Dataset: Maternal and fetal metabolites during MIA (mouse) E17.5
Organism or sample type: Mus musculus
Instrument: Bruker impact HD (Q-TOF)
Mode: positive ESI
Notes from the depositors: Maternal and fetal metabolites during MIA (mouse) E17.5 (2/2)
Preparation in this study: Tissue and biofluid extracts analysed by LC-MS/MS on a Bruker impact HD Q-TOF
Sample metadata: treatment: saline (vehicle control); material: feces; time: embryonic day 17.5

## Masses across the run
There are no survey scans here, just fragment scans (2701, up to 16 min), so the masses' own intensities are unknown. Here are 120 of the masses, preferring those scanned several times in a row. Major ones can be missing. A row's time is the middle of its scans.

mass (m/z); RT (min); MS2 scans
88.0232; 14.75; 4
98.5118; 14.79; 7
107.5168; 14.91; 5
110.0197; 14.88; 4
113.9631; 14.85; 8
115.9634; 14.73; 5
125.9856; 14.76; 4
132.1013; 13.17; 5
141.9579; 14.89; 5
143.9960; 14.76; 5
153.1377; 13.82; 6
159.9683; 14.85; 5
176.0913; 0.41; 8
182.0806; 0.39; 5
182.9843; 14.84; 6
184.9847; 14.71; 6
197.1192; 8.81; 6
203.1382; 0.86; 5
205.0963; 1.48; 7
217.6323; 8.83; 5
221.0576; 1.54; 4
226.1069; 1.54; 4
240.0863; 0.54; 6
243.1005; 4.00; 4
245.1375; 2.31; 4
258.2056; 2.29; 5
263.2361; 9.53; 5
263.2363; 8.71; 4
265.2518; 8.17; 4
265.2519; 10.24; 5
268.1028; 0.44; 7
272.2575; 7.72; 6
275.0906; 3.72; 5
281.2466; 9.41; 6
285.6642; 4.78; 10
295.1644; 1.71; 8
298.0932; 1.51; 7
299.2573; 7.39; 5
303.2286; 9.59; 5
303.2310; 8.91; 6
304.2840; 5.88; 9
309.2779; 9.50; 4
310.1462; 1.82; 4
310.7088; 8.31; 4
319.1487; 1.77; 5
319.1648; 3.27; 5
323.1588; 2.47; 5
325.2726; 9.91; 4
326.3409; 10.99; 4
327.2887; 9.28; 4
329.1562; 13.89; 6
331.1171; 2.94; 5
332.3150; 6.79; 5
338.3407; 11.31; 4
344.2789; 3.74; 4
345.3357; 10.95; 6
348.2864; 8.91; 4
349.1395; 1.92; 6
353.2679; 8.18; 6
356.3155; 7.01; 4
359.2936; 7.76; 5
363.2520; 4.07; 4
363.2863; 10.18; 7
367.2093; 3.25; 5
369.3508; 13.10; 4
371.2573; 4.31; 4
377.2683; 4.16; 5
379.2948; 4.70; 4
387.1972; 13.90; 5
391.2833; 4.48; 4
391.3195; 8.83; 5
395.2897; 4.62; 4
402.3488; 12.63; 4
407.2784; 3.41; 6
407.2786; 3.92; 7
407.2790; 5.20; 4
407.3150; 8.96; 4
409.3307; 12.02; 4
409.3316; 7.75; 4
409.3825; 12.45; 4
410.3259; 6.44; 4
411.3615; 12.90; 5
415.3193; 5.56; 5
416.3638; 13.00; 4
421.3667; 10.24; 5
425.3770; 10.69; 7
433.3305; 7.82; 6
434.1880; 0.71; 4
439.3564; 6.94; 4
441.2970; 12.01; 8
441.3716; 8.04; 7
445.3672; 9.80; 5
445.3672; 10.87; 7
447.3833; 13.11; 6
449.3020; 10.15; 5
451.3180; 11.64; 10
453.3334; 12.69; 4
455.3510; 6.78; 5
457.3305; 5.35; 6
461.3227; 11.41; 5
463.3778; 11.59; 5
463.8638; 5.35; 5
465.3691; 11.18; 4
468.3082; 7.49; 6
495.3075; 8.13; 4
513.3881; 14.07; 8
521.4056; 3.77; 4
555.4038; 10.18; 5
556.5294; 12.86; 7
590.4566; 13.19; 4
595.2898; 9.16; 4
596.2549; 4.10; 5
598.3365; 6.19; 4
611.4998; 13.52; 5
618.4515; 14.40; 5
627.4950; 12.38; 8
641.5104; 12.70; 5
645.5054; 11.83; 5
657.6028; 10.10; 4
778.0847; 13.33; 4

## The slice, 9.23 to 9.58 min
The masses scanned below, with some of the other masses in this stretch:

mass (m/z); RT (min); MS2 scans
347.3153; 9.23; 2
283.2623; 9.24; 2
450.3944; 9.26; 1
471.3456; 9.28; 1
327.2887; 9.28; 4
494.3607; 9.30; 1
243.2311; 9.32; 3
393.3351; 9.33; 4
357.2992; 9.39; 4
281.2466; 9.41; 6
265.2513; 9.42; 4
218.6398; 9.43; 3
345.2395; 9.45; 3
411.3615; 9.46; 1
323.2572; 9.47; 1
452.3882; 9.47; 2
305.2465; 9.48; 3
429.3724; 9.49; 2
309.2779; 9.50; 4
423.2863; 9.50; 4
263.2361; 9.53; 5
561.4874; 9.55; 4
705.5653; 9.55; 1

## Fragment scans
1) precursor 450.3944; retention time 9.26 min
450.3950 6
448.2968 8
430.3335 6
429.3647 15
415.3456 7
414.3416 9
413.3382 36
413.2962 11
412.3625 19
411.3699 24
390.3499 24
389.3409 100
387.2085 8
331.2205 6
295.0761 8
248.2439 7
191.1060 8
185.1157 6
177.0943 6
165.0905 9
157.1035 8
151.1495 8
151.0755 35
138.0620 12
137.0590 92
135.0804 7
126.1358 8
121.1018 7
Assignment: Best ion formula, uncertain: C28H52NO3+. Confidence 0.81.
Fragment ions:
135.0804 = C9H11O+
137.0590 = C8H9O2+
151.0755 = C9H11O2+
165.0905 = C10H13O2+
185.1157 = C10H17O3+
191.1060 = C12H15O2+
389.3409 = C26H45O2+ loss of C2H7NO
390.3499 = C26H46O2+•
450.3950 = C28H52NO3+ (precursor)

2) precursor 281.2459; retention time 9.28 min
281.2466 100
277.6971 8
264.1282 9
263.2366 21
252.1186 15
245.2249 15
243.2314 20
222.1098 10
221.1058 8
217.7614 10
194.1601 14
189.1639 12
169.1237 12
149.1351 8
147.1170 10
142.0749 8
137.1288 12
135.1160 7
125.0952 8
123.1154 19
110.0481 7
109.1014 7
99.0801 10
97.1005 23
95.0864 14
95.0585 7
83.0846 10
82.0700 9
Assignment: Ion formula C18H33O2+; adduct and structure open.

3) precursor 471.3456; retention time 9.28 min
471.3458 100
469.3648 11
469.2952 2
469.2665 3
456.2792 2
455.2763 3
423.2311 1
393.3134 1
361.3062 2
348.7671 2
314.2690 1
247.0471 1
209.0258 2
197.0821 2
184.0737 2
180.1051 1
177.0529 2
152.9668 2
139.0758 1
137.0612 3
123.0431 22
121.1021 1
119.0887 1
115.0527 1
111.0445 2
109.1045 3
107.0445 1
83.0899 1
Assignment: Ion formula C30H47O4+; adduct and structure open.

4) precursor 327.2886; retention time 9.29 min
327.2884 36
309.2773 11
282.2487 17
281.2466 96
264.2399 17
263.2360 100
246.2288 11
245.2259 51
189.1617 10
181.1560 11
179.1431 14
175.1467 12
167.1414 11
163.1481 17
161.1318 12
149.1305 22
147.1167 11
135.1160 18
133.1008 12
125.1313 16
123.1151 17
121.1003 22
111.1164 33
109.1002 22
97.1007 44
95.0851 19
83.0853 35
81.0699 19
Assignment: Ion formula C20H39O3+; adduct and structure open. Confidence 0.94. Likely class: Fatty Acyls.
Fragment ions:
81.0699 = C6H9+
83.0853 = C6H11+
95.0851 = C7H11+
97.1007 = C7H13+
109.1002 = C8H13+
111.1164 = C8H15+
121.1003 = C9H13+
123.1151 = C9H15+
125.1313 = C9H17+
133.1008 = C10H13+
135.1160 = C10H15+
147.1167 = C11H15+
161.1318 = C12H17+
163.1481 = C12H19+
167.1414 = C11H19O+
175.1467 = C13H19+
179.1431 = C12H19O+
245.2259 = C18H29+
263.2360 = C18H31O+
281.2466 = C18H33O2+ loss of C2H6O
309.2773 = C20H37O2+ loss of H2O
327.2884 = C20H39O3+ (precursor)

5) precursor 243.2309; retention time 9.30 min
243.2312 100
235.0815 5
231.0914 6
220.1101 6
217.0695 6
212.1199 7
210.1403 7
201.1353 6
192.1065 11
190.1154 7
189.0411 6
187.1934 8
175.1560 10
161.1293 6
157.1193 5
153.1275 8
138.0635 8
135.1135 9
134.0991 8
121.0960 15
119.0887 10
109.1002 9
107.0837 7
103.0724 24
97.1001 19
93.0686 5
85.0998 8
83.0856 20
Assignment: Best ion formula, uncertain: C15H31O2+.

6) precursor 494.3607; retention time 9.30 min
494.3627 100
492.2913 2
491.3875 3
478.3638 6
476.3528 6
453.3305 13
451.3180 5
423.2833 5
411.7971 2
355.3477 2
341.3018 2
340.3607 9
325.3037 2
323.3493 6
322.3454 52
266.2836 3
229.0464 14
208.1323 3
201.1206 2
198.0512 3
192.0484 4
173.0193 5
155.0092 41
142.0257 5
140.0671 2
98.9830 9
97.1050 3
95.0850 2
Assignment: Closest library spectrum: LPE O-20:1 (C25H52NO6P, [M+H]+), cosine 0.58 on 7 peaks; too weak to name it. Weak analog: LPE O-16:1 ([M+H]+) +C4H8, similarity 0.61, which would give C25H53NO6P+. Formula candidates: C25H53NO6P+ 0.78. If right, neutral C25H52NO6P, [M+H]+. Under C25H53NO6P+: assigned ions: 453.3305 C23H50O6P+, 451.3180 C23H48O6P+, 423.2833 C21H44O6P+, 341.3018 C21H41O3+, 322.3454 C22H44N+, 266.2836 C18H36N+, 208.1323 C12H18NO2+, 198.0512 C5H13NO5P+, 173.0193 C3H10O6P+, 155.0092 C3H8O5P+, 142.0257 C2H9NO4P+, 98.9830 H4O4P+, 95.0850 C7H11+.

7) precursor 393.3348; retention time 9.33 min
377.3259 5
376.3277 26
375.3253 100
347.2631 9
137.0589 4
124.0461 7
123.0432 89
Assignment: C25H45O3+; most likely C25H44O3 as [M+H]+. No structure assigned. Confidence 0.92.
Fragment ions:
123.0432 = C7H7O2+
137.0589 = C8H9O2+
375.3253 = C25H43O2+ loss of H2O

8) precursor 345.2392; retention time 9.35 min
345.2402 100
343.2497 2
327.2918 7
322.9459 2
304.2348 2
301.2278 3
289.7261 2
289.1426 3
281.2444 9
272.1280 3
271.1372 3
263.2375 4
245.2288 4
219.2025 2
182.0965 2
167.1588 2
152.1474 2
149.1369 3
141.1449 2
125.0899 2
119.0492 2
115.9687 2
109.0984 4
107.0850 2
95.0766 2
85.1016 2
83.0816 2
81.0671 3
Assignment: Best ion formula, uncertain: C20H34NaO3+.

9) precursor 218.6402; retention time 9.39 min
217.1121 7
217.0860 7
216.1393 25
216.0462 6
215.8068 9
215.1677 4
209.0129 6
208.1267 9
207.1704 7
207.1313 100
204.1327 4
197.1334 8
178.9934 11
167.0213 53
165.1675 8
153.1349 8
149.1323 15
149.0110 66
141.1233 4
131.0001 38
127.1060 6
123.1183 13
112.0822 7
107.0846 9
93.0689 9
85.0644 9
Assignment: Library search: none. Formula: undetermined.

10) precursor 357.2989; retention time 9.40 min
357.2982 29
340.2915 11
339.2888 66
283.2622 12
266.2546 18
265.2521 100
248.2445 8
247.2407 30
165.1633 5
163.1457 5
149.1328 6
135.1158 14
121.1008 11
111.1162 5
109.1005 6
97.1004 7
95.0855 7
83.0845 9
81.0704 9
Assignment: [M+H]+ of MG 18:1, C21H40O4; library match, given at the level the spectrum supports.
Fragment ions:
81.0704 = C6H9+
83.0845 = C6H11+
95.0855 = C7H11+
97.1004 = C7H13+
109.1005 = C8H13+
111.1162 = C8H15+
121.1008 = C9H13+
135.1158 = C10H15+
149.1328 = C11H17+
165.1633 = C12H21+
247.2407 = C18H31+
265.2521 = C18H33O+ loss of C3H8O3
283.2622 = C18H35O2+ loss of C3H6O2
339.2888 = C21H39O3+ loss of H2O
357.2982 = C21H41O4+ (precursor)

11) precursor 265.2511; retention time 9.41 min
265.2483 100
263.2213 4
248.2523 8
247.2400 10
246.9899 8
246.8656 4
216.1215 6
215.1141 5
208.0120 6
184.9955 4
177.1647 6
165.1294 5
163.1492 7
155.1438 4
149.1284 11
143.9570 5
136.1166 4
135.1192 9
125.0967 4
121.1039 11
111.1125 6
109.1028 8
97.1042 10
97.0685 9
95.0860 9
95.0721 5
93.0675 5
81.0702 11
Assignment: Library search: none. Formula: undetermined. Neutral losses: H2O to 247.2400. By mass alone: 95.0860 C7H11+, 81.0702 C6H9+.

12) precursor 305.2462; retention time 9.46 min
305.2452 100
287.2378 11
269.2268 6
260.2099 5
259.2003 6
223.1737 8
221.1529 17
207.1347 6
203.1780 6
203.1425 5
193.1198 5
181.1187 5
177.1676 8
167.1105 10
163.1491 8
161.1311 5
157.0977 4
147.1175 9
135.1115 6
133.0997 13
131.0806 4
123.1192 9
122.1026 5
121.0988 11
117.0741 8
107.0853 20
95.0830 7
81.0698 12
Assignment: Ion formula C20H33O2+; adduct and structure open.

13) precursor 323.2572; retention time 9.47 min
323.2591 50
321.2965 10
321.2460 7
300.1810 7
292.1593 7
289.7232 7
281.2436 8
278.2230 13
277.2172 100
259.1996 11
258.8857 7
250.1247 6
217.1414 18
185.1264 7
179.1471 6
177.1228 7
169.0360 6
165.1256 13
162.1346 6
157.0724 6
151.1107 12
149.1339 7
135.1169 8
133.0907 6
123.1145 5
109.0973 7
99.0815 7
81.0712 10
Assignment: Ion formula C20H35O3+; adduct and structure open. This scan alone may not settle the call.

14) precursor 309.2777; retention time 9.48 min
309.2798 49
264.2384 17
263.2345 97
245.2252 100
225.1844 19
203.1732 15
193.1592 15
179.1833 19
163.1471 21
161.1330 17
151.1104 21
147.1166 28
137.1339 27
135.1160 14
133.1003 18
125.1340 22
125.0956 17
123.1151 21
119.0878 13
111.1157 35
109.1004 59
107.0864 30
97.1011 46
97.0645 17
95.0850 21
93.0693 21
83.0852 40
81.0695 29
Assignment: C20H37O2+; most likely C20H36O2 as [M+H]+. No structure assigned. Confidence 0.94. Likely class: Fatty Acyls.
Fragment ions:
81.0695 = C6H9+
83.0852 = C6H11+
93.0693 = C7H9+
95.0850 = C7H11+
97.0645 = C6H9O+
97.1011 = C7H13+
109.1004 = C8H13+
111.1157 = C8H15+
123.1151 = C9H15+
125.0956 = C8H13O+
133.1003 = C10H13+
135.1160 = C10H15+
147.1166 = C11H15+
151.1104 = C10H15O+
163.1471 = C12H19+
193.1592 = C13H21O+
225.1844 = C14H25O2+ loss of C6H12
245.2252 = C18H29+
263.2345 = C18H31O+ loss of C2H6O
309.2798 = C20H37O2+ (precursor)

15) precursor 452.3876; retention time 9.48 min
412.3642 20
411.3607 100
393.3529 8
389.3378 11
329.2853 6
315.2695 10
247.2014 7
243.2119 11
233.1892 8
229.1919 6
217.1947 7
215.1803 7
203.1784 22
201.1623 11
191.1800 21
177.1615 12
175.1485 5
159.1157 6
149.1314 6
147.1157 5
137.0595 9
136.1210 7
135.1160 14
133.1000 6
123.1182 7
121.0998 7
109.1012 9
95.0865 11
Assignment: Ion formula C31H50NO+; adduct and structure open. Another ion of the same compound would help confirm this. Confidence 0.94.
Fragment ions:
109.1012 = C8H13+
121.0998 = C9H13+
133.1000 = C10H13+
135.1160 = C10H15+
147.1157 = C11H15+
149.1314 = C11H17+
159.1157 = C12H15+
175.1485 = C13H19+
201.1623 = C15H21+
203.1784 = C15H23+
217.1947 = C16H25+
233.1892 = C16H25O+
411.3607 = C29H47O+ loss of C2H3N

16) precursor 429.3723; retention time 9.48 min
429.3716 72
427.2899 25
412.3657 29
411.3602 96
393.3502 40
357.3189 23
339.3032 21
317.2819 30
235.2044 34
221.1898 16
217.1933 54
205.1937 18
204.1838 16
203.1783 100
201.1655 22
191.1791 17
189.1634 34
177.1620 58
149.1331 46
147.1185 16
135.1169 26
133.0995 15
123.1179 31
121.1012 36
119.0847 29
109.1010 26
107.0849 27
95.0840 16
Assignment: Ion formula C29H49O2+; adduct and structure open. Confidence 0.99.
Fragment ions:
95.0840 = C7H11+
107.0849 = C8H11+
109.1010 = C8H13+
119.0847 = C9H11+
121.1012 = C9H13+
133.0995 = C10H13+
135.1169 = C10H15+
177.1620 = C13H21+
189.1634 = C14H21+
191.1791 = C14H23+
203.1783 = C15H23+
205.1937 = C15H25+
217.1933 = C16H25+
221.1898 = C15H25O+
235.2044 = C16H27O+
317.2819 = C22H37O+
339.3032 = C25H39+ loss of C4H10O2
393.3502 = C29H45+ loss of 2 H2O
411.3602 = C29H47O+ loss of H2O
429.3716 = C29H49O2+ (precursor)

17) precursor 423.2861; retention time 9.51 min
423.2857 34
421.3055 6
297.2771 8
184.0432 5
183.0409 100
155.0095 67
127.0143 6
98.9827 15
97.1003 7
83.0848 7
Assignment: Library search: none. Formula candidates: C21H44O6P+ 0.54; C26H40NaO3+ 0.09. If right, neutral C21H43O6P, [M+H]+. Under C21H44O6P+: fragments: 297.2771 C19H37O2+, 183.0409 C5H12O5P+, 155.0095 C3H8O5P+, 127.0143 C2H8O4P+, 98.9827 H4O4P+, 97.1003 C7H13+, 83.0848 C6H11+.

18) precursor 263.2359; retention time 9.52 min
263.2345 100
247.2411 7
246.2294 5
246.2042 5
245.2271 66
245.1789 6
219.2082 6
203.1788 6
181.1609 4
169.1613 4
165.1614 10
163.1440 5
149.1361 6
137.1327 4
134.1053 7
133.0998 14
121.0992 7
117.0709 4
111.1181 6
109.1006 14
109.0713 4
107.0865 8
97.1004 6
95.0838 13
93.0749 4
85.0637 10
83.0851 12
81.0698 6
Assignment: Ion formula C18H31O+; adduct and structure open. This scan alone may not settle the call.

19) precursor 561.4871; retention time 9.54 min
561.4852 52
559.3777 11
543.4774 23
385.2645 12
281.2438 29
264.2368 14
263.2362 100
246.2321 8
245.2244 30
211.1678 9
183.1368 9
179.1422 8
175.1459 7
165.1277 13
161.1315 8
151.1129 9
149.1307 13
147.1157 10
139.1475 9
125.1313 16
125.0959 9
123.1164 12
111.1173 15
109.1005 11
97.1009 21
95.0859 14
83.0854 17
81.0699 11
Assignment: Ion formula C36H65O4+; adduct and structure open. Confidence 1.00.
Fragment ions:
81.0699 = C6H9+
83.0854 = C6H11+
95.0859 = C7H11+
97.1009 = C7H13+
109.1005 = C8H13+
111.1173 = C8H15+
123.1164 = C9H15+
125.0959 = C8H13O+
125.1313 = C9H17+
139.1475 = C10H19+
147.1157 = C11H15+
149.1307 = C11H17+
161.1315 = C12H17+
165.1277 = C11H17O+
179.1422 = C12H19O+
183.1368 = C11H19O2+
211.1678 = C13H23O2+
245.2244 = C18H29+
263.2362 = C18H31O+
543.4774 = C36H63O3+ loss of H2O
561.4852 = C36H65O4+ (precursor)

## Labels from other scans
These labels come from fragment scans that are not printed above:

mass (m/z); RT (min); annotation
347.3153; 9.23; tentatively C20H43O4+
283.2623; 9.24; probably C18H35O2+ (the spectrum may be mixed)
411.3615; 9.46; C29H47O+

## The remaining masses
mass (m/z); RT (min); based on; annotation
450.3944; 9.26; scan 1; tentatively C28H52NO3+
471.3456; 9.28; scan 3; probably C30H47O4+
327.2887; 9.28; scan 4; C20H39O3+
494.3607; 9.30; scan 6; not assigned
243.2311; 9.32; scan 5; tentatively C15H31O2+
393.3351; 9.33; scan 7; probably C25H44O3 [M+H]+
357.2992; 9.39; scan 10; putatively MG 18:1, C21H40O4 [M+H]+
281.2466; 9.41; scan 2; probably C18H33O2+
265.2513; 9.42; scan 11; not assigned
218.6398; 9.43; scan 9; not assigned
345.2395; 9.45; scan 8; tentatively C20H34NaO3+
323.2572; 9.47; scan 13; probably C20H35O3+
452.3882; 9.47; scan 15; probably C31H50NO+
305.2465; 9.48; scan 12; probably C20H33O2+
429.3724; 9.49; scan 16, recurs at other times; C29H49O2+ (perhaps background, or a peak's tail)
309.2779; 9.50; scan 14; probably C20H36O2 [M+H]+
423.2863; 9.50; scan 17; not assigned
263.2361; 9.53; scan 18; probably C18H31O+
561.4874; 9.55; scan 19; C36H65O4+
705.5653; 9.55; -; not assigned